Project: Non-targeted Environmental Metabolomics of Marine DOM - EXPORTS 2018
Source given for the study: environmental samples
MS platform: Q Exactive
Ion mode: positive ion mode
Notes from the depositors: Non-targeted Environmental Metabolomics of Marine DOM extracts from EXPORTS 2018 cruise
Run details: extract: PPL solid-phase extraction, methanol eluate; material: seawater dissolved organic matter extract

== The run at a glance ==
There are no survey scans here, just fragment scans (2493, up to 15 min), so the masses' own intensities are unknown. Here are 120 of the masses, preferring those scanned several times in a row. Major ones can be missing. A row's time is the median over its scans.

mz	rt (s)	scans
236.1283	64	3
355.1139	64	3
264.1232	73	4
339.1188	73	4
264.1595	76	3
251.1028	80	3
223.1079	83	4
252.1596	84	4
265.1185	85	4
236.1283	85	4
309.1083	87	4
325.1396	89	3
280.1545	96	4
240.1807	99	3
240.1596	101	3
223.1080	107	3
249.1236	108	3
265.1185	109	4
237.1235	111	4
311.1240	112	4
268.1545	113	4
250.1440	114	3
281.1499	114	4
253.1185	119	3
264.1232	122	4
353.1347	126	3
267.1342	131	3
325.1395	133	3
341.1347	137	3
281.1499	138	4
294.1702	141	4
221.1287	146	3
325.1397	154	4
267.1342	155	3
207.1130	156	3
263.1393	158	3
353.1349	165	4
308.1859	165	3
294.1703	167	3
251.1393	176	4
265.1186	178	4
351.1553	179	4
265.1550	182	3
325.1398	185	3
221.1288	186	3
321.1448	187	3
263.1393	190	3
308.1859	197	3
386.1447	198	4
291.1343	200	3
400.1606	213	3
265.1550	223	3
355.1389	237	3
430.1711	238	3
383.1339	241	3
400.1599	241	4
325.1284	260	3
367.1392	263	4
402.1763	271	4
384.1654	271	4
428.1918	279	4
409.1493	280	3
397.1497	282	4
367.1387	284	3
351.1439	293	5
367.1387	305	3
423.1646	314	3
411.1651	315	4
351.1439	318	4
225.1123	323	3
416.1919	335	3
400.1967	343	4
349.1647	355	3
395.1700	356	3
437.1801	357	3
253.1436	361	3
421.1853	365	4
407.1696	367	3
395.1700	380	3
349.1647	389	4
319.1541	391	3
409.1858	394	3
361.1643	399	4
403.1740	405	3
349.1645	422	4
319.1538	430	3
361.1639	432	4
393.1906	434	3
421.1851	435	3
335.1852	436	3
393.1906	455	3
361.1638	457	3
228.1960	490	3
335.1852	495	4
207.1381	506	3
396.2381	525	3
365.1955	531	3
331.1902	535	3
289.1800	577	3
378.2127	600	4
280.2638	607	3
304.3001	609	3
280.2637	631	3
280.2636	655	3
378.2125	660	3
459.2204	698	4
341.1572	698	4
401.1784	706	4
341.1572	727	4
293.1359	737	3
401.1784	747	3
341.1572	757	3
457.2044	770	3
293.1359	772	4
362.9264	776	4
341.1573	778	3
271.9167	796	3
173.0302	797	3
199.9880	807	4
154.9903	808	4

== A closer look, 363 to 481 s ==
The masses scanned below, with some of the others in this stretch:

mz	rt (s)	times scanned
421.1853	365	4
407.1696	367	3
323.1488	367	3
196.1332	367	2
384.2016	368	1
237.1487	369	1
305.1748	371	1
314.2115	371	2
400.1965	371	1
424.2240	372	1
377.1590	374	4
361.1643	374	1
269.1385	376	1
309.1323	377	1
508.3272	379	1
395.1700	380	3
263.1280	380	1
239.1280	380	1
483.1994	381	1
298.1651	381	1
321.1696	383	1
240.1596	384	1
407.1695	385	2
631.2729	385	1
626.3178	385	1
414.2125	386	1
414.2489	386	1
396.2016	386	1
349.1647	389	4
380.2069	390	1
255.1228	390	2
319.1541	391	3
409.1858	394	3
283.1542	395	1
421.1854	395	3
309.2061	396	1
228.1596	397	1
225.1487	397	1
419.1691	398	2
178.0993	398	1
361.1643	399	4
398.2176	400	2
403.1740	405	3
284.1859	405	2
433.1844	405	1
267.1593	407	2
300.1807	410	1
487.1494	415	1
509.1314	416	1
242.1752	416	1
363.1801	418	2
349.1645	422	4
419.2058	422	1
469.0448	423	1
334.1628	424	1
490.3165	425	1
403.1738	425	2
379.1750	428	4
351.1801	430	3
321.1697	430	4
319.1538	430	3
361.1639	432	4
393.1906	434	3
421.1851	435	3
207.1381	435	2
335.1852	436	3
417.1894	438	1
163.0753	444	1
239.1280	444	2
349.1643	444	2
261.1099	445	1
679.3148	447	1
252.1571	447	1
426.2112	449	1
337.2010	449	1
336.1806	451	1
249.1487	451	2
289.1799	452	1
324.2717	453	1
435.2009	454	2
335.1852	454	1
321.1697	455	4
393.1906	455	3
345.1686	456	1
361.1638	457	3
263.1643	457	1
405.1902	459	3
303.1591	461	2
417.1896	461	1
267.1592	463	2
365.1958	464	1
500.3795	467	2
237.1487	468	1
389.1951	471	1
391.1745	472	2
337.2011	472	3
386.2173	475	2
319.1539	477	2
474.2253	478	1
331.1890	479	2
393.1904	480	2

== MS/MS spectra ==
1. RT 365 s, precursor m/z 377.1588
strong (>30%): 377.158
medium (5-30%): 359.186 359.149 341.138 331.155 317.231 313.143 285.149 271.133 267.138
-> Ion formula C20H25O7+; adduct and structure open.
Annotated peaks: 377.158: C20H25O7+ (precursor) | 359.149: C20H23O6+ | 341.138: C20H21O5+ | 331.155: C19H23O5+ | 313.143: C19H21O4+ | 285.149: C18H21O3+ | 271.133: C17H19O3+ | 267.138: C18H19O2+

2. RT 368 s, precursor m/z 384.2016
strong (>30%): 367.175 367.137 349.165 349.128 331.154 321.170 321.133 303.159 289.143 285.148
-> C19H30NO7+; most likely C19H26O7 as [M+NH4]+. No structure assigned.
Annotated peaks: 367.175: C19H27O7+ | 349.165: C19H25O6+ | 331.154: C19H23O5+ | 321.170: C18H25O5+ | 321.133: C17H21O6+ | 303.159: C18H23O4+ | 289.143: C17H21O4+ | 285.148: C18H21O3+

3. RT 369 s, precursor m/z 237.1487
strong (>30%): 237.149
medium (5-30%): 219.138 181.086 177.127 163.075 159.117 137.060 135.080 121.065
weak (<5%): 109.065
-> C14H21O3+; most likely C14H20O3 as [M+H]+. No structure assigned.
Annotated peaks: 237.149: C14H21O3+ (precursor) | 219.138: C14H19O2+ | 181.086: C10H13O3+ | 177.127: C12H17O+ | 163.075: C10H11O2+ | 159.117: C12H15+ | 137.060: C8H9O2+ | 135.080: C9H11O+ | 121.065: C8H9O+ | 109.065: C7H9O+

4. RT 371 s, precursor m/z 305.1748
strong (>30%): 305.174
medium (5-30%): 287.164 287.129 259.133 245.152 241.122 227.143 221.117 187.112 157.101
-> Ion formula C18H25O4+; adduct and structure open.
Annotated peaks: 305.174: C18H25O4+ (precursor) | 287.164: C18H23O3+ | 259.133: C16H19O3+ | 241.122: C16H17O2+ | 227.143: C16H19O+ | 221.117: C13H17O3+ | 187.112: C13H15O+ | 157.101: C12H13+

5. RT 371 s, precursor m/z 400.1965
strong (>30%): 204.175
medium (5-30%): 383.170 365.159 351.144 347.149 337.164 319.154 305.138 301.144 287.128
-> Ion formula C19H30NO8+; adduct and structure open.
Annotated peaks: 383.170: C19H27O8+ | 365.159: C19H25O7+ | 351.144: C18H23O7+ | 347.149: C19H23O6+ | 337.164: C18H25O6+ | 319.154: C18H23O5+ | 305.138: C17H21O5+ | 301.144: C18H21O4+ | 287.128: C17H19O4+ | 204.175: C14H22N+

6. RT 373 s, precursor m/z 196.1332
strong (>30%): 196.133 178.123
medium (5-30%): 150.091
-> Ion formula C11H18NO2+; adduct and structure open.
Annotated peaks: 196.133: C11H18NO2+ (precursor) | 178.123: C11H16NO+ | 150.091: C9H12NO+

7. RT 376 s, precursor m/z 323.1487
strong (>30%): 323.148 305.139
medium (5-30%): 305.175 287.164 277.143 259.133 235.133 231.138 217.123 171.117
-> C17H23O6+; most likely C17H22O6 as [M+H]+. No structure assigned.
Annotated peaks: 323.148: C17H23O6+ (precursor) | 305.139: C17H21O5+ | 277.143: C16H21O4+ | 259.133: C16H19O3+ | 235.133: C14H19O3+ | 231.138: C15H19O2+ | 217.123: C14H17O2+ | 171.117: C13H15+

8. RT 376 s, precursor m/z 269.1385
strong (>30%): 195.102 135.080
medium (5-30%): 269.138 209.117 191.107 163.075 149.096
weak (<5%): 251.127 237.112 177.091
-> Ion formula C14H21O5+; adduct and structure open.
Annotated peaks: 269.138: C14H21O5+ (precursor) | 251.127: C14H19O4+ | 237.112: C13H17O4+ | 209.117: C12H17O3+ | 195.102: C11H15O3+ | 191.107: C12H15O2+ | 177.091: C11H13O2+ | 163.075: C10H11O2+ | 149.096: C10H13O+ | 135.080: C9H11O+

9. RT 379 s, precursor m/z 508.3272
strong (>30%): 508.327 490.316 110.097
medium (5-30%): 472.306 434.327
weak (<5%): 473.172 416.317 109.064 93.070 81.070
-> Ion formula C28H46NO7+; adduct and structure open.
Annotated peaks: 508.327: C28H46NO7+ (precursor) | 490.316: C28H44NO6+ | 472.306: C28H42NO5+ | 434.327: C26H44NO4+ | 416.317: C26H42NO3+ | 110.097: C7H12N+ | 109.064: C7H9O+ | 93.070: C7H9+ | 81.070: C6H9+

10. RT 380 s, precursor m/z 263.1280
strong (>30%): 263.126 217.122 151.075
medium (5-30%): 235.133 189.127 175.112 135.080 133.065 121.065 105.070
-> [M+H]+ of C15H18O4; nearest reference CC1C(=O)OC2C3=C(CO)C(=O)C=CC3(C)CCC12, or a close isomer. The isomer 9-(hydroxymethyl)-3,6-dimethyl-3,3a,4,5,9a,9b-hexahydroazuleno[4,5-b]furan-2,7-dione (CC1=C2C(=O)C=C(CO)C2C2OC(=O)C(C)C2CC1) fits about as well.
Annotated peaks: 263.126: C15H19O4+ (precursor) | 217.122: C14H17O2+ | 189.127: C13H17O+ | 175.112: C12H15O+ | 135.080: C9H11O+ | 133.065: C9H9O+ | 121.065: C8H9O+ | 105.070: C8H9+

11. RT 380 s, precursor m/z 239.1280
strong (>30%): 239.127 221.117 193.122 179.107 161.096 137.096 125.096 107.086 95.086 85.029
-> C13H19O4+; most likely C13H18O4 as [M+H]+. No structure assigned.
Annotated peaks: 239.127: C13H19O4+ (precursor) | 221.117: C13H17O3+ | 193.122: C12H17O2+ | 179.107: C11H15O2+ | 161.096: C11H13O+ | 137.096: C9H13O+ | 125.096: C8H13O+ | 107.086: C8H11+ | 95.086: C7H11+ | 85.029: C4H5O2+

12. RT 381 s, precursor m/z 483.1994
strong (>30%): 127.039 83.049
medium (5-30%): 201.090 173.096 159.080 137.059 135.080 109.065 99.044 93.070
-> Low-mass fragments fit 159.080 C11H11O+, 135.080 C9H11O+, 127.039 C6H7O3+, 109.065 C7H9O+, 99.044 C5H7O2+, 93.070 C7H9+, 83.049 C5H7O+. Candidate ion formulas, none certain: C20H36O11P+, score 0.48; C25H32NaO8+, score 0.15; C31H31O3S+, score 0.11. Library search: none.

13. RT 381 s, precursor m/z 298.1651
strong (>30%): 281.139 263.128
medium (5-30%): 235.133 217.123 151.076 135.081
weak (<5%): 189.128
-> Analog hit: Ambrosic acid | C=C(C(=O)O)C1CC2(C)C(=O)CCC23OC1CC3C | [M+NH4]+ | delta +15.9949 | +O. Formula C15H20O5, [M+NH4]+. Treat the relationship as a lead only.
Annotated peaks: 281.139: C15H21O5+ | 263.128: C15H19O4+ | 235.133: C14H19O3+ | 217.123: C14H17O2+ | 189.128: C13H17O+ | 135.081: C9H11O+

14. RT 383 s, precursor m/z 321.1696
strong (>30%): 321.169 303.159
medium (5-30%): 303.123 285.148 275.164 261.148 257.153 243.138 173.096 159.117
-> Ion formula C18H25O5+; adduct and structure open.
Annotated peaks: 321.169: C18H25O5+ (precursor) | 303.159: C18H23O4+ | 285.148: C18H21O3+ | 275.164: C17H23O3+ | 261.148: C16H21O3+ | 257.153: C17H21O2+ | 243.138: C16H19O2+ | 173.096: C12H13O+ | 159.117: C12H15+

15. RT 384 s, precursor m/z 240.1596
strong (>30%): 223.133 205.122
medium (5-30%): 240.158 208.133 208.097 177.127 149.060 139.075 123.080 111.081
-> Ion formula C13H22NO3+; adduct and structure open.
Annotated peaks: 240.158: C13H22NO3+ (precursor) | 223.133: C13H19O3+ | 208.133: C12H18NO2+ | 205.122: C13H17O2+ | 177.127: C12H17O+ | 139.075: C8H11O2+ | 111.081: C7H11O+

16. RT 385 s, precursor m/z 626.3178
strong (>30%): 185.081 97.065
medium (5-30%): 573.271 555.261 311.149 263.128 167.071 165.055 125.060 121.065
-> C31H48NO12+; most likely C31H44O12 as [M+NH4]+. No structure assigned.
Annotated peaks: 573.271: C31H41O10+ | 555.261: C31H39O9+ | 311.149: C16H23O6+ | 263.128: C15H19O4+ | 185.081: C9H13O4+ | 167.071: C9H11O3+ | 165.055: C9H9O3+ | 125.060: C7H9O2+ | 121.065: C8H9O+ | 97.065: C6H9O+

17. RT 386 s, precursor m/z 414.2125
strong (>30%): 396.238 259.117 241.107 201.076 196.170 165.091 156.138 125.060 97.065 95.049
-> Ion formula C20H32NO8+; adduct and structure open.
Annotated peaks: 259.117: C12H19O6+ | 241.107: C12H17O5+ | 201.076: C9H13O5+ | 196.170: C12H22NO+ | 165.091: C10H13O2+ | 156.138: C9H18NO+ | 125.060: C7H9O2+ | 97.065: C6H9O+ | 95.049: C6H7O+

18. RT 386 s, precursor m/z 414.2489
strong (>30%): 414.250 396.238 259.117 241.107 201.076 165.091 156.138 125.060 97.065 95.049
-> Ion formula C21H36NO7+; adduct and structure open.
Annotated peaks: 414.250: C21H36NO7+ (precursor) | 396.238: C21H34NO6+ | 259.117: C12H19O6+ | 241.107: C12H17O5+ | 201.076: C9H13O5+ | 165.091: C10H13O2+ | 156.138: C9H18NO+ | 125.060: C7H9O2+ | 97.065: C6H9O+ | 95.049: C6H7O+

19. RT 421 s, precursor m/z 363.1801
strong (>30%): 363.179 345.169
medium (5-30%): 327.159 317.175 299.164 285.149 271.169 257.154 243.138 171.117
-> Ion formula C20H27O6+; adduct and structure open.
Annotated peaks: 363.179: C20H27O6+ (precursor) | 345.169: C20H25O5+ | 327.159: C20H23O4+ | 317.175: C19H25O4+ | 299.164: C19H23O3+ | 285.149: C18H21O3+ | 271.169: C18H23O2+ | 257.154: C17H21O2+ | 243.138: C16H19O2+ | 171.117: C13H15+

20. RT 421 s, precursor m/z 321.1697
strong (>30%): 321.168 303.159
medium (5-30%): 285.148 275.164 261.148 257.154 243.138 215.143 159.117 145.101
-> Ion formula C18H25O5+; adduct and structure open.
Annotated peaks: 321.168: C18H25O5+ (precursor) | 303.159: C18H23O4+ | 285.148: C18H21O3+ | 275.164: C17H23O3+ | 261.148: C16H21O3+ | 257.154: C17H21O2+ | 243.138: C16H19O2+ | 215.143: C15H19O+ | 159.117: C12H15+ | 145.101: C11H13+

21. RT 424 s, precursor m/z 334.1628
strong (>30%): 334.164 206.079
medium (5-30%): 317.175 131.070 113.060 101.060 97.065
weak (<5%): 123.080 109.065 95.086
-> Ion formula C16H25NNaO5+; adduct and structure open. This ion alone may not settle the call.
Annotated peaks: 334.164: C16H25NNaO5+ (precursor) | 206.079: C9H13NNaO3+ | 131.070: C6H11O3+ | 113.060: C6H9O2+ | 109.065: C7H9O+ | 101.060: C5H9O2+ | 97.065: C6H9O+ | 95.086: C7H11+

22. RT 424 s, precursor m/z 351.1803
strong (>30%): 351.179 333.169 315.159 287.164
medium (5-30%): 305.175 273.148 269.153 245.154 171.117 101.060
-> C19H27O6+; most likely C19H26O6 as [M+H]+. No structure assigned.
Annotated peaks: 351.179: C19H27O6+ (precursor) | 333.169: C19H25O5+ | 315.159: C19H23O4+ | 305.175: C18H25O4+ | 287.164: C18H23O3+ | 273.148: C17H21O3+ | 269.153: C18H21O2+ | 245.154: C16H21O2+ | 171.117: C13H15+ | 101.060: C5H9O2+

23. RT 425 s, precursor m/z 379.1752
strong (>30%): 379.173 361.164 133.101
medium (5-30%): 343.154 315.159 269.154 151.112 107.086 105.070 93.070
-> C20H27O7+; most likely C20H26O7 as [M+H]+. No structure assigned.
Annotated peaks: 379.173: C20H27O7+ (precursor) | 361.164: C20H25O6+ | 343.154: C20H23O5+ | 315.159: C19H23O4+ | 269.154: C18H21O2+ | 151.112: C10H15O+ | 133.101: C10H13+ | 107.086: C8H11+ | 105.070: C8H9+ | 93.070: C7H9+

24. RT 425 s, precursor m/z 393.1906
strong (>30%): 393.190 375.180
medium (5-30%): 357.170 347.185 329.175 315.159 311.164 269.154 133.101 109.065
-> C21H29O7+; most likely C21H28O7 as [M+H]+. No structure assigned. Class: Prenol lipids.
Annotated peaks: 393.190: C21H29O7+ (precursor) | 375.180: C21H27O6+ | 357.170: C21H25O5+ | 347.185: C20H27O5+ | 329.175: C20H25O4+ | 315.159: C19H23O4+ | 311.164: C20H23O3+ | 269.154: C18H21O2+ | 133.101: C10H13+ | 109.065: C7H9O+

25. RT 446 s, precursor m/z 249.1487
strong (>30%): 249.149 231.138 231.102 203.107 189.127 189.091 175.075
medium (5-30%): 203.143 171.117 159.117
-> Tentatively parthenolide, C=C1C(=O)OC2C1CCC(C)=CCCC1(C)OC21 (C15H20O3, [M+H]+).
Chance of each structure for C15H20O3 [M+H]+: parthenolide, C=C1C(=O)OC2C1CCC(C)=CCCC1(C)OC21 (59%) | Damsin, C=C1C(=O)OC2C1CCC(C)C1CCC(=O)C12C (9%) | Terrecyclic Acid, C=C1C(=O)CC2C3CCC(C(=O)O)C12CC3(C)C (6%) | 2,3-dihydroaromaticin, C=C1C(=O)OC2CC(C)C3CCC(=O)C3(C)CC12 (4%) | Haageanolide, C=C1C(=O)OC2C=C(C)CCC=C(C)C(O)CC12 (3%) | none of these (19%)
Annotated peaks: 249.149: C15H21O3+ (precursor) | 231.138: C15H19O2+ | 203.143: C14H19O+ | 203.107: C13H15O2+ | 189.127: C13H17O+ | 189.091: C12H13O2+ | 175.075: C11H11O2+ | 171.117: C13H15+ | 159.117: C12H15+

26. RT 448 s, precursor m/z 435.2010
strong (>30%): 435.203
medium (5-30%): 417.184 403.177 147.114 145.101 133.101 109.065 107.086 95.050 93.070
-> C23H31O8+; most likely C23H30O8 as [M+H]+. No structure assigned.
Annotated peaks: 435.203: C23H31O8+ (precursor) | 145.101: C11H13+ | 133.101: C10H13+ | 109.065: C7H9O+ | 107.086: C8H11+ | 95.050: C6H7O+ | 93.070: C7H9+

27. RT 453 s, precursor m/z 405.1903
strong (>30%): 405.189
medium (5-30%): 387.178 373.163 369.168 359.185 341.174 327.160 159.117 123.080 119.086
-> Ion formula probably C22H29O7+.
Annotated peaks: 405.189: C22H29O7+ (precursor) | 359.185: C21H27O5+ | 341.174: C21H25O4+ | 327.160: C20H23O4+ | 159.117: C12H15+ | 119.086: C9H11+

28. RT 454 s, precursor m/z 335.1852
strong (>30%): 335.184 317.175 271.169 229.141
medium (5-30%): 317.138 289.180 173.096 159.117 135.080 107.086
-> Ion formula C19H27O5+; adduct and structure open.
Annotated peaks: 335.184: C19H27O5+ (precursor) | 317.175: C19H25O4+ | 289.180: C18H25O3+ | 271.169: C18H23O2+ | 173.096: C12H13O+ | 159.117: C12H15+ | 135.080: C9H11O+ | 107.086: C8H11+

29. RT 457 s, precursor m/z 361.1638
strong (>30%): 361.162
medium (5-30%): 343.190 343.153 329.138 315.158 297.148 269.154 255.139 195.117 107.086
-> Losses from the precursor: H2O to 343.153, CH4O to 329.138, CH2O2 to 315.158, CH2O2 + H2O to 297.148. Low-mass fragments fit 107.086 C8H11+. Formula: undetermined. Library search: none.

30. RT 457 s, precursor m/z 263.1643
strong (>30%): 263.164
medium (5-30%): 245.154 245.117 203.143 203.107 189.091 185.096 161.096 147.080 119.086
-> Ion formula C16H23O3+; adduct and structure open.
Annotated peaks: 263.164: C16H23O3+ (precursor) | 245.154: C16H21O2+ | 203.143: C14H19O+ | 203.107: C13H15O2+ | 189.091: C12H13O2+ | 185.096: C13H13O+ | 161.096: C11H13O+ | 147.080: C10H11O+ | 119.086: C9H11+

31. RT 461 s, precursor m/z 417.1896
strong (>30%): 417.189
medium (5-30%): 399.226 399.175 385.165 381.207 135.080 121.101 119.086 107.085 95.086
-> Ion formula probably C21H30NaO7+. This ion alone may not settle the call.
Annotated peaks: 417.189: C21H30NaO7+ (precursor) | 135.080: C9H11O+ | 121.101: C9H13+ | 119.086: C9H11+ | 107.085: C8H11+ | 95.086: C7H11+

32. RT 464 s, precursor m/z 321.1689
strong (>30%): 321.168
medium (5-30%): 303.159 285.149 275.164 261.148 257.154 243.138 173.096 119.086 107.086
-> Losses from the precursor: H2O to 303.159, CH2O2 to 275.164, C2H4O2 to 261.148, CH2O2 + H2O to 257.154. Candidate ion formulas, none certain: C18H25O5+, score 0.89. The first would be C18H24O5 as [M+H]+. If C18H25O5+: peaks explained: 303.159 C18H23O4+, 285.149 C18H21O3+, 275.164 C17H23O3+, 261.148 C16H21O3+, 257.154 C17H21O2+, 243.138 C16H19O2+, 173.096 C12H13O+, 119.086 C9H11+, 107.086 C8H11+. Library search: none. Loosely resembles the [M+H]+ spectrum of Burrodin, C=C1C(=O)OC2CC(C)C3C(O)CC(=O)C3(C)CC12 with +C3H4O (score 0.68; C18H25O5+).

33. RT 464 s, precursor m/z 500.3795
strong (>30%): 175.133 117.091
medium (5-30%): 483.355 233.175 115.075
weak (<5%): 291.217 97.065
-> [M+NH4]+ of C24H50O9, probably PPG (8), CC(O)COC(C)COC(C)COC(C)COC(C)COC(C)COC(C)COC(C)CO. Class: Organooxygen compounds.
Chance of each structure for C24H50O9 [M+NH4]+: PPG (8), CC(O)COC(C)COC(C)COC(C)COC(C)COC(C)COC(C)COC(C)CO (74%) | OCCCOCCCOCCCOCCCOCCCOCCCOCCCOCCCO (5%) | CC(O)COC(C)COC(C)COC(C)COCC(C)OCC(C)OCC(C)OCC(C)O (4%) | none of these (17%)
Annotated peaks: 233.175: C12H25O4+ | 175.133: C9H19O3+ | 117.091: C6H13O2+ | 115.075: C6H11O2+ | 97.065: C6H9O+

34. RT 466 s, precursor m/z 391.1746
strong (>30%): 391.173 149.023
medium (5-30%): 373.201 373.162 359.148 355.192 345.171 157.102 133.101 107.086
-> Ion formula probably C21H27O7+.
Annotated peaks: 391.173: C21H27O7+ (precursor) | 359.148: C20H23O6+ | 345.171: C20H25O5+ | 157.102: C12H13+ | 149.023: C8H5O3+ | 133.101: C10H13+ | 107.086: C8H11+

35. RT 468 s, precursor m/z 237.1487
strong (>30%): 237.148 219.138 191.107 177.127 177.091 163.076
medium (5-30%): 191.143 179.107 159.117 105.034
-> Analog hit: Damsin | C=C1C(=O)OC2C1CCC(C)C1CCC(=O)C12C | [M+H]+ | delta -12.0000 | -C. Likely C14H20O3, observed as [M+H]+. The formula is firmer than the structure.
Annotated peaks: 237.148: C14H21O3+ (precursor) | 219.138: C14H19O2+ | 191.143: C13H19O+ | 191.107: C12H15O2+ | 179.107: C11H15O2+ | 177.127: C12H17O+ | 177.091: C11H13O2+ | 163.076: C10H11O2+ | 159.117: C12H15+

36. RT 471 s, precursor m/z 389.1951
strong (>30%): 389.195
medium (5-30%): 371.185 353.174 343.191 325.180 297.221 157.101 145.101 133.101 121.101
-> C22H29O6+; most likely C22H28O6 as [M+H]+. No structure assigned.
Annotated peaks: 389.195: C22H29O6+ (precursor) | 371.185: C22H27O5+ | 353.174: C22H25O4+ | 343.191: C21H27O4+ | 325.180: C21H25O3+ | 157.101: C12H13+ | 145.101: C11H13+ | 133.101: C10H13+ | 121.101: C9H13+

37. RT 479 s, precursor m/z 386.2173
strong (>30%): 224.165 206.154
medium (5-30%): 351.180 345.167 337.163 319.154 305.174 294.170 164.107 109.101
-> Ion formula C19H32NO7+; adduct and structure open.
Annotated peaks: 351.180: C19H27O6+ | 319.154: C18H23O5+ | 305.174: C18H25O4+ | 294.170: C16H24NO4+ | 224.165: C13H22NO2+ | 206.154: C13H20NO+ | 164.107: C10H14NO+ | 109.101: C8H13+

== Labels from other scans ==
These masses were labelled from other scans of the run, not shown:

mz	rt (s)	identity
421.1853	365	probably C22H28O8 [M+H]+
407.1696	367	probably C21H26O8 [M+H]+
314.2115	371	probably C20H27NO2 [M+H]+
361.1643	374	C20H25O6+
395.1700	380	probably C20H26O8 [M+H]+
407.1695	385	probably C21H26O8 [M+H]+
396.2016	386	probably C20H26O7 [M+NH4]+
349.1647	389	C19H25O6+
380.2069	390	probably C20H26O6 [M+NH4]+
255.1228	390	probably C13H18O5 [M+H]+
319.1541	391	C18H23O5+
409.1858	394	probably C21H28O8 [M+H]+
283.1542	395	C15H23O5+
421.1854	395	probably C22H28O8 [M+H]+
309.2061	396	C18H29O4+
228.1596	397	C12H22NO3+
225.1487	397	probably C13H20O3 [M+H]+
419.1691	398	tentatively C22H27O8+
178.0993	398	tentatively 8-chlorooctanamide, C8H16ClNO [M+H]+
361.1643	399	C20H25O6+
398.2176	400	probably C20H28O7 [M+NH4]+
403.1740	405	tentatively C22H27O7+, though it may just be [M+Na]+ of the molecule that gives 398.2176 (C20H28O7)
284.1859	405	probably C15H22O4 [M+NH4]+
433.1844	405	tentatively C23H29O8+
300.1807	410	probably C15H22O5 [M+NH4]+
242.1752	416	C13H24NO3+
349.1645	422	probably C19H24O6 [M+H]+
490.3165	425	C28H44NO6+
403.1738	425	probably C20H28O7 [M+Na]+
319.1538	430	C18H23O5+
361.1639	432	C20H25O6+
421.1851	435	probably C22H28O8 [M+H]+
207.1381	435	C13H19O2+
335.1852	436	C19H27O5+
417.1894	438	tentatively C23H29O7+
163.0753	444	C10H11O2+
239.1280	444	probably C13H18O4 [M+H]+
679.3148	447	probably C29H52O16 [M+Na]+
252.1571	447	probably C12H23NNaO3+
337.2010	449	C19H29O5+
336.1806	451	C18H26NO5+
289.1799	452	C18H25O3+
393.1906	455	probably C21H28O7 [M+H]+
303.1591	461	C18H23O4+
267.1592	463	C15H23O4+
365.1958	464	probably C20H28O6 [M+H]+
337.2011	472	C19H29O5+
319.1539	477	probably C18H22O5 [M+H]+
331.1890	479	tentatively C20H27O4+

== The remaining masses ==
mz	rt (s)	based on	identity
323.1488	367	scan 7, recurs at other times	probably C17H22O6 [M+H]+ (perhaps background, or a peak's tail)
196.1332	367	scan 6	C11H18NO2+
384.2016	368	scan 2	probably C19H26O7 [M+NH4]+
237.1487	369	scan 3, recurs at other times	probably C14H20O3 [M+H]+ (perhaps background, or a peak's tail)
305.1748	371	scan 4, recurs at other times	C18H25O4+ (perhaps background, or a peak's tail)
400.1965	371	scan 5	C19H30NO8+
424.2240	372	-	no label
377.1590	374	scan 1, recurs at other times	C20H25O7+ (perhaps background, or a peak's tail)
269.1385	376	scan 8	C14H21O5+
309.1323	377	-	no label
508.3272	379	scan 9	C28H46NO7+
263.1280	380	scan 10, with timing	tentatively CC1C(=O)OC2C3=C(CO)C(=O)C=CC3(C)CCC12 or an isomer, C15H18O4 [M+H]+, though it may just be [M+H-H2O]+ of the molecule that gives 298.1651 (C15H20O5)
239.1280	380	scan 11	probably C13H18O4 [M+H]+
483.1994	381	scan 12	no label
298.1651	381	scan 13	probably C15H20O5 [M+NH4]+
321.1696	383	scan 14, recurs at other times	C18H25O5+ (perhaps background, or a peak's tail)
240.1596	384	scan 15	C13H22NO3+
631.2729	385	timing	probably [M+Na]+ of the molecule that gives 626.3178 (C31H44O12)
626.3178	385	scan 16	probably C31H44O12 [M+NH4]+
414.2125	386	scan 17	C20H32NO8+
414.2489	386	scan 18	C21H36NO7+
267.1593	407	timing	probably [M+H]+ of the molecule that gives 284.1859 (C15H22O4)
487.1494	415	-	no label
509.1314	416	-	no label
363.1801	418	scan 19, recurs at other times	C20H27O6+ (perhaps background, or a peak's tail)
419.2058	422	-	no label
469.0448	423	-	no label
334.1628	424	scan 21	probably C16H25NNaO5+
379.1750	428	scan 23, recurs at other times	probably C20H26O7 [M+H]+ (perhaps background, or a peak's tail)
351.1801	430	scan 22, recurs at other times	probably C19H26O6 [M+H]+ (perhaps background, or a peak's tail)
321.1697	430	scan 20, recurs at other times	C18H25O5+ (perhaps background, or a peak's tail)
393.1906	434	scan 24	probably C21H28O7 [M+H]+
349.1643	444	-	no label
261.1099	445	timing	probably [M+Na]+ of the molecule that gives 239.1280 (C13H18O4)
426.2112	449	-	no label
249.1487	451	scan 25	tentatively parthenolide, C15H20O3 [M+H]+
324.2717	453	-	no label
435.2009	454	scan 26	probably C23H30O8 [M+H]+
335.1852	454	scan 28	C19H27O5+
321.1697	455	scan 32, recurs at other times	no label (perhaps background, or a peak's tail)
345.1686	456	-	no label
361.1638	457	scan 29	no label
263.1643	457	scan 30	C16H23O3+
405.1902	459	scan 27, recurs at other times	tentatively C22H29O7+ (perhaps background, or a peak's tail)
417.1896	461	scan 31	tentatively C21H30NaO7+
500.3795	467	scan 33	likely PPG (8), C24H50O9 [M+NH4]+, usually a lab contaminant
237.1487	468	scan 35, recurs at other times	probably C14H20O3 [M+H]+ (perhaps background, or a peak's tail)
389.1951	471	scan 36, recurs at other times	probably C22H28O6 [M+H]+ (perhaps background, or a peak's tail)
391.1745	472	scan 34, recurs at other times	tentatively C21H27O7+ (perhaps background, or a peak's tail)
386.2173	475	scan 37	C19H32NO7+
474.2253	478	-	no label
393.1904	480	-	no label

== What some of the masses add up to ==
- At 385 s, 2 masses probably come from one molecule, C31H44O12: 626.3178 [M+NH4]+ and 631.2729 [M+Na]+.
- At 405 s, 2 masses probably come from one molecule, C15H22O4: 284.1859 [M+NH4]+ and 267.1593 [M+H]+.
- At 444 s, 2 masses probably come from one molecule, C13H18O4: 239.1280 [M+H]+ and 261.1099 [M+Na]+.